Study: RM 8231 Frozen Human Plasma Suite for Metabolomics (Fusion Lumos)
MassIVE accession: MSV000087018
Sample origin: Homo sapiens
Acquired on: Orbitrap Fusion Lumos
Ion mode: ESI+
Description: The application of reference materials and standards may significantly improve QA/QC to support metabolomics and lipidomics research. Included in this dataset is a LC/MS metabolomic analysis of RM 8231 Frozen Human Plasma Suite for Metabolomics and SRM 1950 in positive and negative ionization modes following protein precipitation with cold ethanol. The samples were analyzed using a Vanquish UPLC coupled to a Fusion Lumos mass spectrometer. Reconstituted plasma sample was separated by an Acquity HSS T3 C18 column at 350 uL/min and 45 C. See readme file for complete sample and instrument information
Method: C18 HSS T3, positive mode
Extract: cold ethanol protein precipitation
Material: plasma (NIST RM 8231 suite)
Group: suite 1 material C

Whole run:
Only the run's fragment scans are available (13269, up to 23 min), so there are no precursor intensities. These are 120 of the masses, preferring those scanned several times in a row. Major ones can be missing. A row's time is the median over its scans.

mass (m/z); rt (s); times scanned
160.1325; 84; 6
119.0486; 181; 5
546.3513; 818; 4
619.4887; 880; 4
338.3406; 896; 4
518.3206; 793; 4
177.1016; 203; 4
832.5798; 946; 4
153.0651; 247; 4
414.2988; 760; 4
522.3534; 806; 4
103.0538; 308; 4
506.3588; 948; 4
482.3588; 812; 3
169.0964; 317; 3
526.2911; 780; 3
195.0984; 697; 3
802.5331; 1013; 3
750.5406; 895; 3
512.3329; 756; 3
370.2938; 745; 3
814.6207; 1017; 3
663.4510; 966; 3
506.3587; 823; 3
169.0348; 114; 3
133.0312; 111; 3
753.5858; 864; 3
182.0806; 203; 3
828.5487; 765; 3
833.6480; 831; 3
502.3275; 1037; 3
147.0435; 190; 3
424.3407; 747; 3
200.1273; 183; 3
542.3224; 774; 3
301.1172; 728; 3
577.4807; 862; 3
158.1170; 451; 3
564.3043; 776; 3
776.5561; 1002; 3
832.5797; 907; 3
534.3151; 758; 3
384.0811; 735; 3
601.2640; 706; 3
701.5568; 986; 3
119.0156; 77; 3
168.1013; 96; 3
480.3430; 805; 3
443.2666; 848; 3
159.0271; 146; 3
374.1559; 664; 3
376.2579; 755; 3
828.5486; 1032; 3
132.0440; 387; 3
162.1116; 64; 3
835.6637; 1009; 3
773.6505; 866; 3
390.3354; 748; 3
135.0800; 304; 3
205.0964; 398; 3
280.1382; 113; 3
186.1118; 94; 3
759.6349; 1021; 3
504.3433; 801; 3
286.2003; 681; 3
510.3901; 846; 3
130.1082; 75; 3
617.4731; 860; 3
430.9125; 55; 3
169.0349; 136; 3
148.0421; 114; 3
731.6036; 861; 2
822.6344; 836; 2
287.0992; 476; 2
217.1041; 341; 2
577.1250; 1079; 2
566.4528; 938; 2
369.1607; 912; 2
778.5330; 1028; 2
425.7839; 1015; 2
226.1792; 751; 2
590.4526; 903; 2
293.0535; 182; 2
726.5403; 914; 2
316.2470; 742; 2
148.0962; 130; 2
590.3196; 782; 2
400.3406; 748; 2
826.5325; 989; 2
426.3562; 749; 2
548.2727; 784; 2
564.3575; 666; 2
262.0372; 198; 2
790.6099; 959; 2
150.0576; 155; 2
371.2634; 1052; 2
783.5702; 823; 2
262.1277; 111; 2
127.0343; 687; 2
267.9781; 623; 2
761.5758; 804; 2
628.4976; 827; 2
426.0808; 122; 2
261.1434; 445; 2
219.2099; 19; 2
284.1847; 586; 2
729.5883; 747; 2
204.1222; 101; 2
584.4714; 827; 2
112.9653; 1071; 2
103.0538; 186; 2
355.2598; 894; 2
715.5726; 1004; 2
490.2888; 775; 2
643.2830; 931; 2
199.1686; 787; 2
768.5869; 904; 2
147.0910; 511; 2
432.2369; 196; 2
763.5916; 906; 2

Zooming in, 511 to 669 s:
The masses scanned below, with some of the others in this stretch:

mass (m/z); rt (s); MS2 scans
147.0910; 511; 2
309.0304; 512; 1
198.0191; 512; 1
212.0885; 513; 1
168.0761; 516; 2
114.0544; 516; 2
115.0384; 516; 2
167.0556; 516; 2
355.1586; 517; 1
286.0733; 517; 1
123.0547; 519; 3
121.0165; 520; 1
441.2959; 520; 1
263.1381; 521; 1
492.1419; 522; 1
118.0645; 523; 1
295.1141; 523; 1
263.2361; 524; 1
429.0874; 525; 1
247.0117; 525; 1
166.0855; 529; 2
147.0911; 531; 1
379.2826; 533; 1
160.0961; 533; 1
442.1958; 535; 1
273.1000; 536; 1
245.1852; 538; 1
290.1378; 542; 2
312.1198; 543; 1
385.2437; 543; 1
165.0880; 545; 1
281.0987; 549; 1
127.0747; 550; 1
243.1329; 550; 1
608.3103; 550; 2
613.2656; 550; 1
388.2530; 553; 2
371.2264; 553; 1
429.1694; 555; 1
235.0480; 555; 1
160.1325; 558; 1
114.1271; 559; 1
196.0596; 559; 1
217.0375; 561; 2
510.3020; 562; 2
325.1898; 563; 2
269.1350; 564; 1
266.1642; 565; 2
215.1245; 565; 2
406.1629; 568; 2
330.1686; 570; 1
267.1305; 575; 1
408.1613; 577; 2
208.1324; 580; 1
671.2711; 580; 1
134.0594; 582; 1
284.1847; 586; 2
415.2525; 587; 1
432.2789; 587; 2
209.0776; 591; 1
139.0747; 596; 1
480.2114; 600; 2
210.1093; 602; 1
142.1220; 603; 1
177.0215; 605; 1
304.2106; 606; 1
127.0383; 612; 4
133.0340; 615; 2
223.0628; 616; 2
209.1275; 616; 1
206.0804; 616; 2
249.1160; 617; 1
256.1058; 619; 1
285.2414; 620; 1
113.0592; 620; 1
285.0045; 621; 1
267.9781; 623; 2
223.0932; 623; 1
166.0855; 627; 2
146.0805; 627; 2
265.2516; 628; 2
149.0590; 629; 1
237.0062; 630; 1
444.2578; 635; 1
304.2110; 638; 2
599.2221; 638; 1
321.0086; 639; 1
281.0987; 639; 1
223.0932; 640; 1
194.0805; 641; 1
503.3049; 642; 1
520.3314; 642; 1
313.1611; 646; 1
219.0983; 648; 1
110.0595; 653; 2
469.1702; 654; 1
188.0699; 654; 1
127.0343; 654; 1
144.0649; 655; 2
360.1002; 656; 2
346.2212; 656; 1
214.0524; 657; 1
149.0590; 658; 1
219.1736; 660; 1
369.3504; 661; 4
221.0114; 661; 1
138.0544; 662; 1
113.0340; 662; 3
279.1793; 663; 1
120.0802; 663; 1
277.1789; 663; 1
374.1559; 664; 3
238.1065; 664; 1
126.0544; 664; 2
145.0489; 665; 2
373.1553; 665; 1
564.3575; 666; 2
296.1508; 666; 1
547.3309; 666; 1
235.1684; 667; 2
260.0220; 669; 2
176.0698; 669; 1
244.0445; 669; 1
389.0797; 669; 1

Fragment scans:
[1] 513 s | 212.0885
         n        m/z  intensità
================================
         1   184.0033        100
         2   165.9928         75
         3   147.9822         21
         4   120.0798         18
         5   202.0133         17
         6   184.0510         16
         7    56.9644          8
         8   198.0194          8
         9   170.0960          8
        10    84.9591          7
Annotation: Ion formula C8H15NNaO4+; adduct and structure open. Another ion of the same compound would help confirm this. Some main peaks are unassigned, so the spectrum may be mixed.

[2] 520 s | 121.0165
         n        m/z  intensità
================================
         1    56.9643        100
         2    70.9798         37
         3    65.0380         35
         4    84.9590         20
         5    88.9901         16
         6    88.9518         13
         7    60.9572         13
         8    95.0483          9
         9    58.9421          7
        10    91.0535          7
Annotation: Reads as calcium adduct ion (CaC2H9O3+).

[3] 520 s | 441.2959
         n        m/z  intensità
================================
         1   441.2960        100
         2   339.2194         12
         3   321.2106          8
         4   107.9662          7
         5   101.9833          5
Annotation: Tentative composition C26H42NaO4+. A better scan would help confirm this.

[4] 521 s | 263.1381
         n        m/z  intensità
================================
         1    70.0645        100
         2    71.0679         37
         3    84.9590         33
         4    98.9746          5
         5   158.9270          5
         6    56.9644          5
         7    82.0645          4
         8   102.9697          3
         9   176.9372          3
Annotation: Tentative composition C14H19N2O3+. Another ion of the same compound would help confirm this.
Peak assignments: 70.0645 = C4H8N+

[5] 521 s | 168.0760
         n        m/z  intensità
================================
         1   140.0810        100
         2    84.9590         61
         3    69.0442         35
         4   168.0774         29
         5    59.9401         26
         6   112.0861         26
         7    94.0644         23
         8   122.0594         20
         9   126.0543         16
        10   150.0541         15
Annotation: Tentative composition C7H10N3O2+.
Peak assignments: 69.0442 = C3H5N2+ | 94.0644 = C6H8N+ | 112.0861 = C5H10N3+ | 126.0543 = C6H8NO2+ | 140.0810 = C6H10N3O+ | 168.0774 = C7H10N3O2+ precursor

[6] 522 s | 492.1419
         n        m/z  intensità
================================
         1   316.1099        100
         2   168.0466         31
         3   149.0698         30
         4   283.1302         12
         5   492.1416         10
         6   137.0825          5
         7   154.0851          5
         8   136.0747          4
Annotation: Tentative composition C22H26N3O8S+.
Peak assignments: 136.0747 = C8H10NO+ | 149.0698 = C8H9N2O+ | 154.0851 = C8H12NO2+ | 168.0466 = C8H10NOS+ | 316.1099 = C16H18N3O2S+ | 492.1416 = C22H26N3O8S+ precursor
Candidates for C22H25N3O8S [M+H]+, with the chance of each: COc1ccc2nc(SCc3ncc(C)c(OC4OC(C(=O)O)C(O)C(O)C4O)c3C)[nH]c2c1 (in silico) 0.10 | other 0.90

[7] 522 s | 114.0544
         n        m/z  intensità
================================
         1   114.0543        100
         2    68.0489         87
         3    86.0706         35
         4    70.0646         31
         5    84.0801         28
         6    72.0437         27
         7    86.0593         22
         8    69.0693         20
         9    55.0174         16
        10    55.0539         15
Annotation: C5H8NO2+; most likely C5H7NO2 as [M+H]+. No structure assigned.
Peak assignments: 55.0174 = C3H3O+ | 55.0539 = C4H7+ | 68.0489 = C4H6N+ | 70.0646 = C4H8N+ | 72.0437 = C3H6NO+ | 86.0593 = C4H8NO+ | 114.0543 = C5H8NO2+ precursor

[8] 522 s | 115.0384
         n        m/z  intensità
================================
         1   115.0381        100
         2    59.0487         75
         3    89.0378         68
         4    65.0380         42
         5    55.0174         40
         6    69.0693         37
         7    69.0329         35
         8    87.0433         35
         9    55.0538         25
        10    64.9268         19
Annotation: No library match. No confident formula. Neutral losses: CO to 87.0433, CH2O2 to 69.0329, C2H4O2 to 55.0174. Low-mass fragments fit 87.0433 C4H7O2+, 69.0329 C4H5O+, 65.0380 C5H5+, 59.0487 C3H7O+, 55.0538 C4H7+, 55.0174 C3H3O+.

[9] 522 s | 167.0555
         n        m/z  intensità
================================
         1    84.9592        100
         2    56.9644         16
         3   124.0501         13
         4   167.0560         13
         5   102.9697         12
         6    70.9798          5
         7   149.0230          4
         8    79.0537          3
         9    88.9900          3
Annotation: Tentative composition C6H7N4O2+. The call may need more than this one scan. Some main peaks are unassigned, so the spectrum may be mixed.

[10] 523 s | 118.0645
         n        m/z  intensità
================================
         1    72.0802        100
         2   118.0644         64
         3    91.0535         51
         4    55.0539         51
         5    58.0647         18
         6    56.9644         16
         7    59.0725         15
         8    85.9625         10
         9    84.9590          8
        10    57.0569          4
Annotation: Tentative composition C8H8N+.

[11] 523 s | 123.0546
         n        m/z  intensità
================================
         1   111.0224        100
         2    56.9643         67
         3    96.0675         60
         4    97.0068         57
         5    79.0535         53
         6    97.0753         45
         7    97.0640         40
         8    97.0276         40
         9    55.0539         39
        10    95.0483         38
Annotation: Tentative composition C6H7N2O+. A better scan would help confirm this. Some main peaks are unassigned, so the spectrum may be mixed.

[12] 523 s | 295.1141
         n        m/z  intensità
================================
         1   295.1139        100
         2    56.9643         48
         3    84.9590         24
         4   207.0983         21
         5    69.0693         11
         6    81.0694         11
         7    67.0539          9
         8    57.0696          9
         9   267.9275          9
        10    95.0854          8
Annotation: C13H20NaO6+; most likely C13H20O6 as [M+Na]+. No structure assigned.
Peak assignments: 57.0696 = C4H9+ | 67.0539 = C5H7+ | 69.0693 = C5H9+ | 81.0694 = C6H9+ | 95.0854 = C7H11+ | 207.0983 = C10H16NaO3+ | 295.1139 = C13H20NaO6+ precursor

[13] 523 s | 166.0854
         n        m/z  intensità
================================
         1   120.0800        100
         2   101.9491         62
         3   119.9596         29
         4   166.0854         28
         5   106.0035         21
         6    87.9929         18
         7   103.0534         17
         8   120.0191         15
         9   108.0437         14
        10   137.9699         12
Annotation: Tentatively Phenylalanine, NC(Cc1ccccc1)C(=O)O (C9H11NO2, [M+H]+).
Peak assignments: 103.0534 = C8H7+ | 108.0437 = C6H6NO+ | 120.0191 = C7H4O2+• | 120.0800 = C8H10N+ | 166.0854 = C9H12NO2+ precursor
Candidates for C9H11NO2 [M+H]+, with the chance of each: Phenylalanine, NC(Cc1ccccc1)C(=O)O 0.59 | other 0.41

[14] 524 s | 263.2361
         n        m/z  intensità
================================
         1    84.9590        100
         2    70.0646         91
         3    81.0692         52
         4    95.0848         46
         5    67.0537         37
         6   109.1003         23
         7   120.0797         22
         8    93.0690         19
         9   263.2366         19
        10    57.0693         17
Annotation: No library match. No confident formula. Low-mass fragments fit 109.1003 C8H13+, 95.0848 C7H11+, 93.0690 C7H9+, 81.0692 C6H9+, 67.0537 C5H7+, 57.0693 C4H9+.

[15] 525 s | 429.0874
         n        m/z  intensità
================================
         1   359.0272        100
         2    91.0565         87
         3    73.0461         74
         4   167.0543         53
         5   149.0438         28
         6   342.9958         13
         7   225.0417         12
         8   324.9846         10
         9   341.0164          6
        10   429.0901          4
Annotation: Likely siloxane background ion.

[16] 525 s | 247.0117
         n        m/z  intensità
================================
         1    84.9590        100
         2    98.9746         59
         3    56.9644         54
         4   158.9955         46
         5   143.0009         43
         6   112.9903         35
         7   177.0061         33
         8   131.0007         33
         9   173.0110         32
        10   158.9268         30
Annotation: Reads as calcium adduct ion (CaC7H11O7+).

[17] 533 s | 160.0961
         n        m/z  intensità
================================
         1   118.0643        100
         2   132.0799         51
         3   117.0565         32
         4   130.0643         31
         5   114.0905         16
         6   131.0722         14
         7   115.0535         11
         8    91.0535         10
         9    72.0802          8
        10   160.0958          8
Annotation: Tentative composition C7H14NO3+. Another ion of the same compound would help confirm this. Some main peaks are unassigned, so the spectrum may be mixed.

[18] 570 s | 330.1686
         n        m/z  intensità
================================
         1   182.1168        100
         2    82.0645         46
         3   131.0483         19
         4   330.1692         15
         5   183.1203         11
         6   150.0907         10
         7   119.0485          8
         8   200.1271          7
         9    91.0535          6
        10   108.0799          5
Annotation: C19H24NO4+; most likely C19H23NO4 as [M+H]+. No structure assigned. Likely class: Cinnamic acids and derivatives.
Peak assignments: 82.0645 = C5H8N+ | 91.0535 = C7H7+ | 108.0799 = C7H10N+ | 119.0485 = C8H7O+ | 131.0483 = C9H7O+ | 150.0907 = C9H12NO+ | 182.1168 = C10H16NO2+ | 200.1271 = C10H18NO3+ | 330.1692 = C19H24NO4+ precursor
Candidates for C19H23NO4 [M+H]+, with the chance of each: Methylecgonine cinnamate, COC(=O)C1C(OC(=O)C=Cc2ccccc2)CC2CCC1N2C 0.49 | other 0.51

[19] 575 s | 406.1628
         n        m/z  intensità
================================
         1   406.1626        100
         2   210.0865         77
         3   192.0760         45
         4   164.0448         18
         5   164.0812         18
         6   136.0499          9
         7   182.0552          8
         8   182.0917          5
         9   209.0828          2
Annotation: C19H25ClN5O3+; most likely C19H24ClN5O3 as [M+H]+. No structure assigned. Likely class: Diazinanes.
Peak assignments: 136.0499 = C6H6N3O+ | 164.0448 = C7H6N3O2+ | 164.0812 = C8H10N3O+ | 182.0552 = C7H8N3O3+ | 182.0917 = C8H12N3O2+ | 192.0760 = C9H10N3O2+ | 210.0865 = C9H12N3O3+ | 406.1626 = C19H25ClN5O3+ precursor
Candidates for C19H24ClN5O3 [M+H]+, with the chance of each: O=c1n(CCCN2CCN(c3cccc(Cl)c3)CC2)nc2n1C=CC(O)C2O 0.13 | other 0.87

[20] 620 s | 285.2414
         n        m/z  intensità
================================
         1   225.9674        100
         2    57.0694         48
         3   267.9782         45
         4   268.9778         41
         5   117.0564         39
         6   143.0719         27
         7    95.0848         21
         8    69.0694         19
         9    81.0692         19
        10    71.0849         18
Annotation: Tentative composition C17H33O3+. Some main peaks are unassigned, so the spectrum may be mixed.

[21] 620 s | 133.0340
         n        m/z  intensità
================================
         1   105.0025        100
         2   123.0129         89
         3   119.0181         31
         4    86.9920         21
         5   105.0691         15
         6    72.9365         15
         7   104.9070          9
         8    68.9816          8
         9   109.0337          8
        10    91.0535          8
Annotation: Reads as magnesium adduct ion (MgC3H9O4+).

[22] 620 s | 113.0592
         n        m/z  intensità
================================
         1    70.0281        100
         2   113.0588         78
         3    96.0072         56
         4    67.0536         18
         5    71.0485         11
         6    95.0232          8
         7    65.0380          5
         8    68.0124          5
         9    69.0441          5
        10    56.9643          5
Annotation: C6H9O2+; most likely C6H8O2 as [M+H]+. No structure assigned.

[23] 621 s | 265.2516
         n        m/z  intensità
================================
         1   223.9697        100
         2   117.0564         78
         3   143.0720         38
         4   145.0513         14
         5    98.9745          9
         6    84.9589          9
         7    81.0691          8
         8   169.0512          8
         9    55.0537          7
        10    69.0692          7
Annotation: Ion formula C18H33O+; adduct and structure open. A better scan would help confirm this. Some main peaks are unassigned, so the spectrum may be mixed.

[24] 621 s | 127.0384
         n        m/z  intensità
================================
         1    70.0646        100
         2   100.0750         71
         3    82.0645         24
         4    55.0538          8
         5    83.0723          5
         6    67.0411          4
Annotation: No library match. No confident formula. Low-mass fragments fit 55.0538 C4H7+.

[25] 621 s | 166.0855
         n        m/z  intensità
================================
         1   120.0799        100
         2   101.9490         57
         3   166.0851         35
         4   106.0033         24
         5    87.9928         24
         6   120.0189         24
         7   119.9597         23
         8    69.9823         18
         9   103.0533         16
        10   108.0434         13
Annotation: Tentatively Phenylalanine, NC(Cc1ccccc1)C(=O)O (C9H11NO2, [M+H]+).
Peak assignments: 103.0533 = C8H7+ | 108.0434 = C6H6NO+ | 120.0189 = C7H4O2+• | 120.0799 = C8H10N+ | 166.0851 = C9H12NO2+ precursor
Candidates for C9H11NO2 [M+H]+, with the chance of each: Phenylalanine, NC(Cc1ccccc1)C(=O)O 0.58 | other 0.42

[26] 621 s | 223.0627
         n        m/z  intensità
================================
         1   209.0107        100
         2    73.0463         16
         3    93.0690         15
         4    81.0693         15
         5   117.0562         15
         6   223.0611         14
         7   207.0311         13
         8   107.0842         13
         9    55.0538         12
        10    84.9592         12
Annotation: Reads as calcium adduct ion (CaC10H15O3+). A better scan would help confirm this.

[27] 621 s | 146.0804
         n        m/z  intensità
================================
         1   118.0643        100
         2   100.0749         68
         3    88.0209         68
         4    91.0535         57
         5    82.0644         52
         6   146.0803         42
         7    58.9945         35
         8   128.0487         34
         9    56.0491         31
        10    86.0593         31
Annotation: Tentative composition C6H12NO3+.
Peak assignments: 56.0491 = C3H6N+ | 82.0644 = C5H8N+ | 86.0593 = C4H8NO+ | 100.0749 = C5H10NO+ | 146.0803 = C6H12NO3+ precursor

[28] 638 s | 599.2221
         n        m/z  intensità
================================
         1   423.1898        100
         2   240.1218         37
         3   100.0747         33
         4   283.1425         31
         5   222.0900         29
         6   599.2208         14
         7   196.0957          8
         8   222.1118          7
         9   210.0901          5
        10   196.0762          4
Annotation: C30H35N2O11+; most likely C30H34N2O11 as [M+H]+. No structure assigned.
Peak assignments: 100.0747 = C5H10NO+ | 196.0957 = C10H14NO3+ | 210.0901 = C14H12NO+ | 222.0900 = C15H12NO+ | 222.1118 = C12H16NO3+ | 240.1218 = C12H18NO4+ | 283.1425 = C17H19N2O2+ | 599.2208 = C30H35N2O11+ precursor
Candidates for C30H34N2O11 [M+H]+, with the chance of each: COc1cc(OC2OC(C(=O)O)C(O)C(O)C2O)ccc1OCCNCC(O)COc1cccc2[nH]c3ccccc3c12 (in silico) 0.05 | COc1ccc(OC2OC(C(=O)O)C(O)C(O)C2O)cc1OCCNCC(O)COc1cccc2[nH]c3ccccc3c12 (in silico) 0.03 | COc1ccc(O)cc1OCCNCC(COc1cccc2[nH]c3ccccc3c12)OC1OC(C(=O)O)C(O)C(O)C1O (in silico) 0.03 | other 0.89

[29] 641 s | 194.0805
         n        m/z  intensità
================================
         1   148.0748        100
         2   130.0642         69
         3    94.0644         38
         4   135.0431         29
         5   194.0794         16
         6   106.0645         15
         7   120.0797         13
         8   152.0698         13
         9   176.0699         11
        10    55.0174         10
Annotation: C10H12NO3+; most likely C10H11NO3 as [M+H]+. No structure assigned.
Peak assignments: 55.0174 = C3H3O+ | 94.0644 = C6H8N+ | 106.0645 = C7H8N+ | 120.0797 = C8H10N+ | 130.0642 = C9H8N+ | 135.0431 = C8H7O2+ | 148.0748 = C9H10NO+ | 152.0698 = C8H10NO2+ | 176.0699 = C10H10NO2+ | 194.0794 = C10H12NO3+ precursor
Candidates for C10H11NO3 [M+H]+, with the chance of each: 4-(2-aminophenyl)-4-oxobutanoic acid, Nc1ccccc1C(=O)CCC(=O)O 0.10 | other 0.90

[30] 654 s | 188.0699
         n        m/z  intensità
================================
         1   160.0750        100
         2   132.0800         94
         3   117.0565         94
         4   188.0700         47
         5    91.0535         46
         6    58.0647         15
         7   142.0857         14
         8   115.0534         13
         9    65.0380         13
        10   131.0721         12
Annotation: Ion formula C11H10NO2+; adduct and structure open.
Peak assignments: 65.0380 = C5H5+ | 91.0535 = C7H7+ | 115.0534 = C9H7+ | 117.0565 = C8H7N+• | 131.0721 = C9H9N+• | 132.0800 = C9H10N+ | 160.0750 = C10H10NO+ | 188.0700 = C11H10NO2+ precursor

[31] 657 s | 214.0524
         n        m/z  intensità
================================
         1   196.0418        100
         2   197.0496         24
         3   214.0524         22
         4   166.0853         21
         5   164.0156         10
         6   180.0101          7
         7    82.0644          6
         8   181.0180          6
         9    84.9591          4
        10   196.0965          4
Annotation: Ion formula C9H12NO3S+; adduct and structure open.
Peak assignments: 82.0644 = C5H8N+ | 164.0156 = C8H6NOS+ | 166.0853 = C9H12NO2+ | 180.0101 = C8H6NO2S+ | 196.0418 = C9H10NO2S+ | 197.0496 = C9H11NO2S+• | 214.0524 = C9H12NO3S+ precursor

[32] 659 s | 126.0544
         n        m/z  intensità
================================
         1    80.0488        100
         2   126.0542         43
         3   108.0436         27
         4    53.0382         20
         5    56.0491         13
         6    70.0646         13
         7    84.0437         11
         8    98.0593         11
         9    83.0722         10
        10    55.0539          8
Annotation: Ion formula C6H8NO2+; adduct and structure open.
Peak assignments: 53.0382 = C4H5+ | 55.0539 = C4H7+ | 56.0491 = C3H6N+ | 70.0646 = C4H8N+ | 80.0488 = C5H6N+ | 84.0437 = C4H6NO+ | 98.0593 = C5H8NO+ | 108.0436 = C6H6NO+ | 126.0542 = C6H8NO2+ precursor

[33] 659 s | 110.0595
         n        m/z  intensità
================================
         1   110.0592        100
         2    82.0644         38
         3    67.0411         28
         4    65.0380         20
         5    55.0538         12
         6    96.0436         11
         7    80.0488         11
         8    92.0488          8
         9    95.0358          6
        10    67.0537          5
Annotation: Ion formula C6H8NO+; adduct and structure open.
Peak assignments: 55.0538 = C4H7+ | 65.0380 = C5H5+ | 67.0537 = C5H7+ | 80.0488 = C5H6N+ | 82.0644 = C5H8N+ | 92.0488 = C6H6N+ | 95.0358 = C5H5NO+• | 96.0436 = C5H6NO+ | 110.0592 = C6H8NO+ precursor

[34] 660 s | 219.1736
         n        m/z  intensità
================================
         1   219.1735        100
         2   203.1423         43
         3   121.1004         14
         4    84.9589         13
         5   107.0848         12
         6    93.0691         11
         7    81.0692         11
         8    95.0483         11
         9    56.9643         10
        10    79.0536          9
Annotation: Ion formula C15H23O+; adduct and structure open.
Peak assignments: 79.0536 = C6H7+ | 81.0692 = C6H9+ | 93.0691 = C7H9+ | 95.0483 = C6H7O+ | 107.0848 = C8H11+ | 121.1004 = C9H13+ | 203.1423 = C14H19O+ | 219.1735 = C15H23O+ precursor
Candidates, with the chance of each: 3,5-Di-tert-butyl-4-hydroxybenzyl alcohol, CC(C)(C)c1cc(CO)cc(C(C)(C)C)c1O as [M+H-H2O]+ 0.28 | 2-methyl-6-(4-methylcyclohexa-1,3-dien-1-yl)hept-2-enal, CC(C=O)=CCCC(C)C1=CC=C(C)CC1 as [M+H]+ 0.03 | other 0.69

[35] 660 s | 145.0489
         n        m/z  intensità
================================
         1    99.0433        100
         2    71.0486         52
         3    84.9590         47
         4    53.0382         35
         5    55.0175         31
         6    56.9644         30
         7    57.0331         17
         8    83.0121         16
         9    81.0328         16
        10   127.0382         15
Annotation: Ion formula C6H9O4+; adduct and structure open.
Peak assignments: 53.0382 = C4H5+ | 55.0175 = C3H3O+ | 57.0331 = C3H5O+ | 71.0486 = C4H7O+ | 81.0328 = C5H5O+ | 83.0121 = C4H3O2+ | 99.0433 = C5H7O2+ | 127.0382 = C6H7O3+

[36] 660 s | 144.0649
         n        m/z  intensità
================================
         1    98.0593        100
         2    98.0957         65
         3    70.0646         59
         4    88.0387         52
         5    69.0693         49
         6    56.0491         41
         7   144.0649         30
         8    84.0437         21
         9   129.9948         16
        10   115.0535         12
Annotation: Ion formula C6H10NO3+; adduct and structure open.
Peak assignments: 56.0491 = C3H6N+ | 69.0693 = C5H9+ | 70.0646 = C4H8N+ | 84.0437 = C4H6NO+ | 88.0387 = C3H6NO2+ | 98.0593 = C5H8NO+ | 144.0649 = C6H10NO3+ precursor

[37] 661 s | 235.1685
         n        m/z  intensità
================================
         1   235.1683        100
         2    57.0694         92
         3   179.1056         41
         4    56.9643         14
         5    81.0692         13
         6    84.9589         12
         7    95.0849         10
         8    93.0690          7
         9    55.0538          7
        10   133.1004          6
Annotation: Ion formula C15H23O2+; adduct and structure open.
Peak assignments: 55.0538 = C4H7+ | 57.0694 = C4H9+ | 81.0692 = C6H9+ | 93.0690 = C7H9+ | 95.0849 = C7H11+ | 133.1004 = C10H13+ | 179.1056 = C11H15O2+ | 235.1683 = C15H23O2+ precursor

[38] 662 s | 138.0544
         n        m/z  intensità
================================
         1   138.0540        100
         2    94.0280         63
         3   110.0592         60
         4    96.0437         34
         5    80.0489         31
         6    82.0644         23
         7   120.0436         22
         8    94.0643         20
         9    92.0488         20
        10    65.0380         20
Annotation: Ion formula C7H8NO2+; adduct and structure open.
Peak assignments: 65.0380 = C5H5+ | 80.0489 = C5H6N+ | 82.0644 = C5H8N+ | 92.0488 = C6H6N+ | 94.0280 = C5H4NO+ | 94.0643 = C6H8N+ | 96.0437 = C5H6NO+ | 110.0592 = C6H8NO+ | 120.0436 = C7H6NO+ | 138.0540 = C7H8NO2+ precursor

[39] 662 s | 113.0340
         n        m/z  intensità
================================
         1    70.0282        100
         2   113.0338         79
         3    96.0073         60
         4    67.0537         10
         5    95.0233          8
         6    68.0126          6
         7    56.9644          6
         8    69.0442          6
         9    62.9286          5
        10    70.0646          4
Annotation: C4H4N2O2, seen as [M+H]+. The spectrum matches Uracil, O=c1cc[nH]c(=O)[nH]1 (MSI level 2). Compound class: Organoheterocyclic compounds / Diazines.
Peak assignments: 68.0126 = C3H2NO+ | 69.0442 = C3H5N2+ | 70.0282 = C3H4NO+ | 95.0233 = C4H3N2O+ | 96.0073 = C4H2NO2+ | 113.0338 = C4H5N2O2+ precursor

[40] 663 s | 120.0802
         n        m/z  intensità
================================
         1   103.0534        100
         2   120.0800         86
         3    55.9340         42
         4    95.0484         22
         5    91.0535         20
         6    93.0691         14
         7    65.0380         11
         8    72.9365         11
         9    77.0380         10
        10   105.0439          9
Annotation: Ion formula C8H10N+; adduct and structure open.
Peak assignments: 65.0380 = C5H5+ | 77.0380 = C6H5+ | 91.0535 = C7H7+ | 93.0691 = C7H9+ | 103.0534 = C8H7+ | 120.0800 = C8H10N+ precursor

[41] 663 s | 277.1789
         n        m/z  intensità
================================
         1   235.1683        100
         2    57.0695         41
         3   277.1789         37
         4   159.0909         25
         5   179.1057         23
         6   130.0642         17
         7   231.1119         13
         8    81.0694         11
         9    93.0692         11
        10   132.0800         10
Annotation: Ion formula C17H25O3+; adduct and structure open.
Peak assignments: 57.0695 = C4H9+ | 81.0694 = C6H9+ | 93.0692 = C7H9+ | 179.1057 = C11H15O2+ | 235.1683 = C15H23O2+ | 277.1789 = C17H25O3+ precursor

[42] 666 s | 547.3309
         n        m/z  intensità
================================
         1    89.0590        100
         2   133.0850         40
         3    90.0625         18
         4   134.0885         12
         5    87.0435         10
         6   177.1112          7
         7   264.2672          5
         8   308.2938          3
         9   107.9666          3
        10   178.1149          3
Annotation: Likely dodecaethylene glycol, OCCOCCOCCOCCOCCOCCOCCOCCOCCOCCOCCOCCO (C24H50O13, [M+H]+). Likely class: Organooxygen compounds.
Peak assignments: 87.0435 = C4H7O2+ | 89.0590 = C4H9O2+ | 133.0850 = C6H13O3+ | 177.1112 = C8H17O4+
Candidates for C24H50O13 [M+H]+, with the chance of each: dodecaethylene glycol, OCCOCCOCCOCCOCCOCCOCCOCCOCCOCCOCCOCCO 0.82 | other 0.18

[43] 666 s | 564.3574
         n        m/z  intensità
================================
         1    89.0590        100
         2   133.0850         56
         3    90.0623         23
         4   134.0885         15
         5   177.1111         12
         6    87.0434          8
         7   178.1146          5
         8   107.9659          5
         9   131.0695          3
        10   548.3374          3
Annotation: Elutes with scan 42, and the two masses fit one molecule, C24H50O13, as [M+H]+ there and [M+NH4]+ here. C24H50O13, [M+NH4]+: dodecaethylene glycol or an isomer (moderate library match). O(CCO)CCOCCOCCOCCOCCOCCOCCOCCOCCOCCOCCO. Compound class: Organic oxygen compounds > Organooxygen compounds.
Peak assignments: 87.0434 = C4H7O2+ | 89.0590 = C4H9O2+ | 131.0695 = C6H11O3+ | 133.0850 = C6H13O3+ | 177.1111 = C8H17O4+

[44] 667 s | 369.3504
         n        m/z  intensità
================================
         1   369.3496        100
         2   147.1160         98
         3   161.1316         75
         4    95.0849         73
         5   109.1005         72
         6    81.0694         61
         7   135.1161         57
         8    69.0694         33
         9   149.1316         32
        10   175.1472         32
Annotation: Ion formula C27H45+; adduct and structure open. Likely class: Steroids and steroid derivatives.
Peak assignments: 69.0694 = C5H9+ | 81.0694 = C6H9+ | 95.0849 = C7H11+ | 109.1005 = C8H13+ | 135.1161 = C10H15+ | 147.1160 = C11H15+ | 149.1316 = C11H17+ | 161.1316 = C12H17+ | 175.1472 = C13H19+ | 369.3496 = C27H45+ precursor

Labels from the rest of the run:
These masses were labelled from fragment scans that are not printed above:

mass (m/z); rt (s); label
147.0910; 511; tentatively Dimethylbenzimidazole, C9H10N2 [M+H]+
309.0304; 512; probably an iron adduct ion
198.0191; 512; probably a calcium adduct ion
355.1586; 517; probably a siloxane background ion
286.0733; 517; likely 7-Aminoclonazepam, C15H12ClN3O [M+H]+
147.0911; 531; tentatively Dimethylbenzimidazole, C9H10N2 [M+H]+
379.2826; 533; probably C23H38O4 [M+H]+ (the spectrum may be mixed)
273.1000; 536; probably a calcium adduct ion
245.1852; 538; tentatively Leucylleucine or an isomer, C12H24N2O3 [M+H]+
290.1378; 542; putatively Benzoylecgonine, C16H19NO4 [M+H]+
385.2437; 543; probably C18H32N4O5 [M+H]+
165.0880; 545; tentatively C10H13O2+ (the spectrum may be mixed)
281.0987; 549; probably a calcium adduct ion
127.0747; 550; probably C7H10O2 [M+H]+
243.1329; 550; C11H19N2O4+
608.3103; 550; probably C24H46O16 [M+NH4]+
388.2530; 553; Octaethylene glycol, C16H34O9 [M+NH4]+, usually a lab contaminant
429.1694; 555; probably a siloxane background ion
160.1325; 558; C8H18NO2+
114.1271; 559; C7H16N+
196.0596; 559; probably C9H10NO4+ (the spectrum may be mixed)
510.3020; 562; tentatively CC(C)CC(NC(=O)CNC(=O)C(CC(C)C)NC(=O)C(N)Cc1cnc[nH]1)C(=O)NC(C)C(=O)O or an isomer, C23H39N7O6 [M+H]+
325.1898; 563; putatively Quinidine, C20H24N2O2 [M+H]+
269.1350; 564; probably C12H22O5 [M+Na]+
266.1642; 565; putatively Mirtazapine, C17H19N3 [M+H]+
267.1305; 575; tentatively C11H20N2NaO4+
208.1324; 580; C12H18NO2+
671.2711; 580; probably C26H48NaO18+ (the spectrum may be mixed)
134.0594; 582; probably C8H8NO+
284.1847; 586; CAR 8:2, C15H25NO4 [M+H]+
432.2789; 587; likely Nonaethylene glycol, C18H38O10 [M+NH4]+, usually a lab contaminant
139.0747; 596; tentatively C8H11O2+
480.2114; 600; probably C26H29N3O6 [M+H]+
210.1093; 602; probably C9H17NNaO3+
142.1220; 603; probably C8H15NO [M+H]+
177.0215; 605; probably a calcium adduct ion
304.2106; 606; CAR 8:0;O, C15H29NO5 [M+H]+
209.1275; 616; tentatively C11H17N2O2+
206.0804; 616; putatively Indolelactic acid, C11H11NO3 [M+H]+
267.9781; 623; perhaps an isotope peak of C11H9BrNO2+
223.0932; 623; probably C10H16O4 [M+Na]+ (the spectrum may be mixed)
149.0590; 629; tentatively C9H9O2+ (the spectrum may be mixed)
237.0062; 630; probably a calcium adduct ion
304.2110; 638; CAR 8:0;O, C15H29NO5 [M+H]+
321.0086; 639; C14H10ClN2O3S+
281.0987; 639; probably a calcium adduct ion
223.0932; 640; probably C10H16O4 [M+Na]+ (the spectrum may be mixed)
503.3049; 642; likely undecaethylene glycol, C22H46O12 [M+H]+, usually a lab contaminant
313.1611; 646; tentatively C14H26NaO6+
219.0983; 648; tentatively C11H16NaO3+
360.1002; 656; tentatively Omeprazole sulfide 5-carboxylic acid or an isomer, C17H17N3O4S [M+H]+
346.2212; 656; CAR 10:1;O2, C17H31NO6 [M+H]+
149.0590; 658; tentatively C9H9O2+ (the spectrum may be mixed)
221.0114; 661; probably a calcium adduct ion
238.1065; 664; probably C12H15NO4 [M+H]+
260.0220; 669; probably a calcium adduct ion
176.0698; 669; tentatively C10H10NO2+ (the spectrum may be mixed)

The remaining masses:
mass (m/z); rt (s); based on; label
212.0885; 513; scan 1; probably C8H15NNaO4+ (the spectrum may be mixed)
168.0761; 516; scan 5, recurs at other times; tentatively C7H10N3O2+ (perhaps background, or a peak's tail)
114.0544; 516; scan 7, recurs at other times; probably C5H7NO2 [M+H]+ (perhaps background, or a peak's tail)
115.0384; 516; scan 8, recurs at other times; unassigned (perhaps background, or a peak's tail)
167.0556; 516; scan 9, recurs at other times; tentatively C6H7N4O2+ (the spectrum may be mixed) (perhaps background, or a peak's tail)
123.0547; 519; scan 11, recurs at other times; tentatively C6H7N2O+ (the spectrum may be mixed) (perhaps background, or a peak's tail)
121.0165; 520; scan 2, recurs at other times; probably a calcium adduct ion (perhaps background, or a peak's tail)
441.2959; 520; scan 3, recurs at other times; tentatively C26H42NaO4+ (perhaps background, or a peak's tail)
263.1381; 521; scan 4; tentatively C14H19N2O3+
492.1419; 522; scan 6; tentatively C22H26N3O8S+
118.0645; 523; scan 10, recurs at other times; tentatively C8H8N+ (perhaps background, or a peak's tail)
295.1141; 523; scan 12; probably C13H20O6 [M+Na]+
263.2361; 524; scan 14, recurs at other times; unassigned (perhaps background, or a peak's tail)
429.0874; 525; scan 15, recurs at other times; probably a siloxane background ion (perhaps background, or a peak's tail)
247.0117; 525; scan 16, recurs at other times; probably a calcium adduct ion (perhaps background, or a peak's tail)
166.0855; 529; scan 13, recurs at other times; tentatively Phenylalanine, C9H11NO2 [M+H]+ (perhaps background, or a peak's tail)
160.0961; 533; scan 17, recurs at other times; tentatively C7H14NO3+ (the spectrum may be mixed) (perhaps background, or a peak's tail)
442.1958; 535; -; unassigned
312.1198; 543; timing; probably [M+Na]+ of the molecule that gives 290.1378 (putatively Benzoylecgonine)
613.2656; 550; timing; probably [M+Na]+ of the molecule that gives 608.3103 (C24H46O16)
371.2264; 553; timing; probably [M+H]+ of the molecule that gives 388.2530 (Octaethylene glycol), usually a lab contaminant
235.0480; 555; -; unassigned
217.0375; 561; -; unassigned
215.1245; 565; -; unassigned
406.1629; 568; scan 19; probably C19H24ClN5O3 [M+H]+
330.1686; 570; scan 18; probably C19H23NO4 [M+H]+
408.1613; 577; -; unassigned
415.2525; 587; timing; probably [M+H]+ of the molecule that gives 432.2789 (likely Nonaethylene glycol), usually a lab contaminant
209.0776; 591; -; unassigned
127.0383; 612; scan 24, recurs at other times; unassigned (perhaps background, or a peak's tail)
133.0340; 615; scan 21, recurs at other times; probably a magnesium adduct ion (perhaps background, or a peak's tail)
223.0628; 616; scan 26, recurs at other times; probably a calcium adduct ion (perhaps background, or a peak's tail)
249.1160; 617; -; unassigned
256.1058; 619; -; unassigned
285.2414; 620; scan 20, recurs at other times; tentatively C17H33O3+ (the spectrum may be mixed) (perhaps background, or a peak's tail)
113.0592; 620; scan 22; probably C6H8O2 [M+H]+
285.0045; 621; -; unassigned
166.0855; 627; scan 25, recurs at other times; tentatively Phenylalanine, C9H11NO2 [M+H]+ (perhaps background, or a peak's tail)
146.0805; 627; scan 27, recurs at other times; tentatively C6H12NO3+ (perhaps background, or a peak's tail)
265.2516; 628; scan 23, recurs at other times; probably C18H33O+ (the spectrum may be mixed) (perhaps background, or a peak's tail)
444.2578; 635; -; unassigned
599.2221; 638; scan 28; probably C30H34N2O11 [M+H]+
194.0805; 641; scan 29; probably C10H11NO3 [M+H]+
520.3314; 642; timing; probably [M+NH4]+ of the molecule that gives 503.3049 (likely undecaethylene glycol), usually a lab contaminant
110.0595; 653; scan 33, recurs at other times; C6H8NO+ (perhaps background, or a peak's tail)
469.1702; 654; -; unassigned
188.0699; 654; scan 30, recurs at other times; C11H10NO2+ (perhaps background, or a peak's tail)
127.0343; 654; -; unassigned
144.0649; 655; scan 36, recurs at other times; C6H10NO3+ (perhaps background, or a peak's tail)
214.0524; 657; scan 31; C9H12NO3S+
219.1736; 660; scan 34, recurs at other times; C15H23O+ (perhaps background, or a peak's tail)
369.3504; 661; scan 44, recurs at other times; C27H45+ (perhaps background, or a peak's tail)
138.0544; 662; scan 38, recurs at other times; C7H8NO2+ (perhaps background, or a peak's tail)
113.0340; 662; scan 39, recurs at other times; putatively Uracil, C4H4N2O2 [M+H]+ (perhaps background, or a peak's tail)
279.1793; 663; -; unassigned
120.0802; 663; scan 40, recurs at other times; C8H10N+ (perhaps background, or a peak's tail)
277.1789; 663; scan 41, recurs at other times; C17H25O3+ (perhaps background, or a peak's tail)
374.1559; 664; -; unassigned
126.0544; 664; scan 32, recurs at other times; C6H8NO2+ (perhaps background, or a peak's tail)
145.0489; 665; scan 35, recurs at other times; C6H9O4+ (perhaps background, or a peak's tail)
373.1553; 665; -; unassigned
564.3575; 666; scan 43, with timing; probably [M+NH4]+ of the molecule that gives 547.3309 (likely dodecaethylene glycol), usually a lab contaminant
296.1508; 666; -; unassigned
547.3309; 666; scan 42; likely dodecaethylene glycol, C24H50O13 [M+H]+, usually a lab contaminant
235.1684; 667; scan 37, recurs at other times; C15H23O2+ (perhaps background, or a peak's tail)
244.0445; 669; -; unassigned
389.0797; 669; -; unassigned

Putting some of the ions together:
- At 542 s, 2 masses probably come from one molecule, putatively Benzoylecgonine (C16H19NO4): 290.1378 [M+H]+ and 312.1198 [M+Na]+.
- At 550 s, 2 masses probably come from one molecule, C24H46O16: 608.3103 [M+NH4]+ and 613.2656 [M+Na]+.
- At 553 s, 2 masses probably come from one molecule, Octaethylene glycol (C16H34O9), usually a lab contaminant: 388.2530 [M+NH4]+ and 371.2264 [M+H]+.
- At 587 s, 2 masses probably come from one molecule, likely Nonaethylene glycol (C18H38O10), usually a lab contaminant: 432.2789 [M+NH4]+ and 415.2525 [M+H]+.
- At 642 s, 2 masses probably come from one molecule, likely undecaethylene glycol (C22H46O12), usually a lab contaminant: 503.3049 [M+H]+ and 520.3314 [M+NH4]+.
- At 666 s, 2 masses probably come from one molecule, likely dodecaethylene glycol (C24H50O13), usually a lab contaminant: 547.3309 [M+H]+ and 564.3575 [M+NH4]+.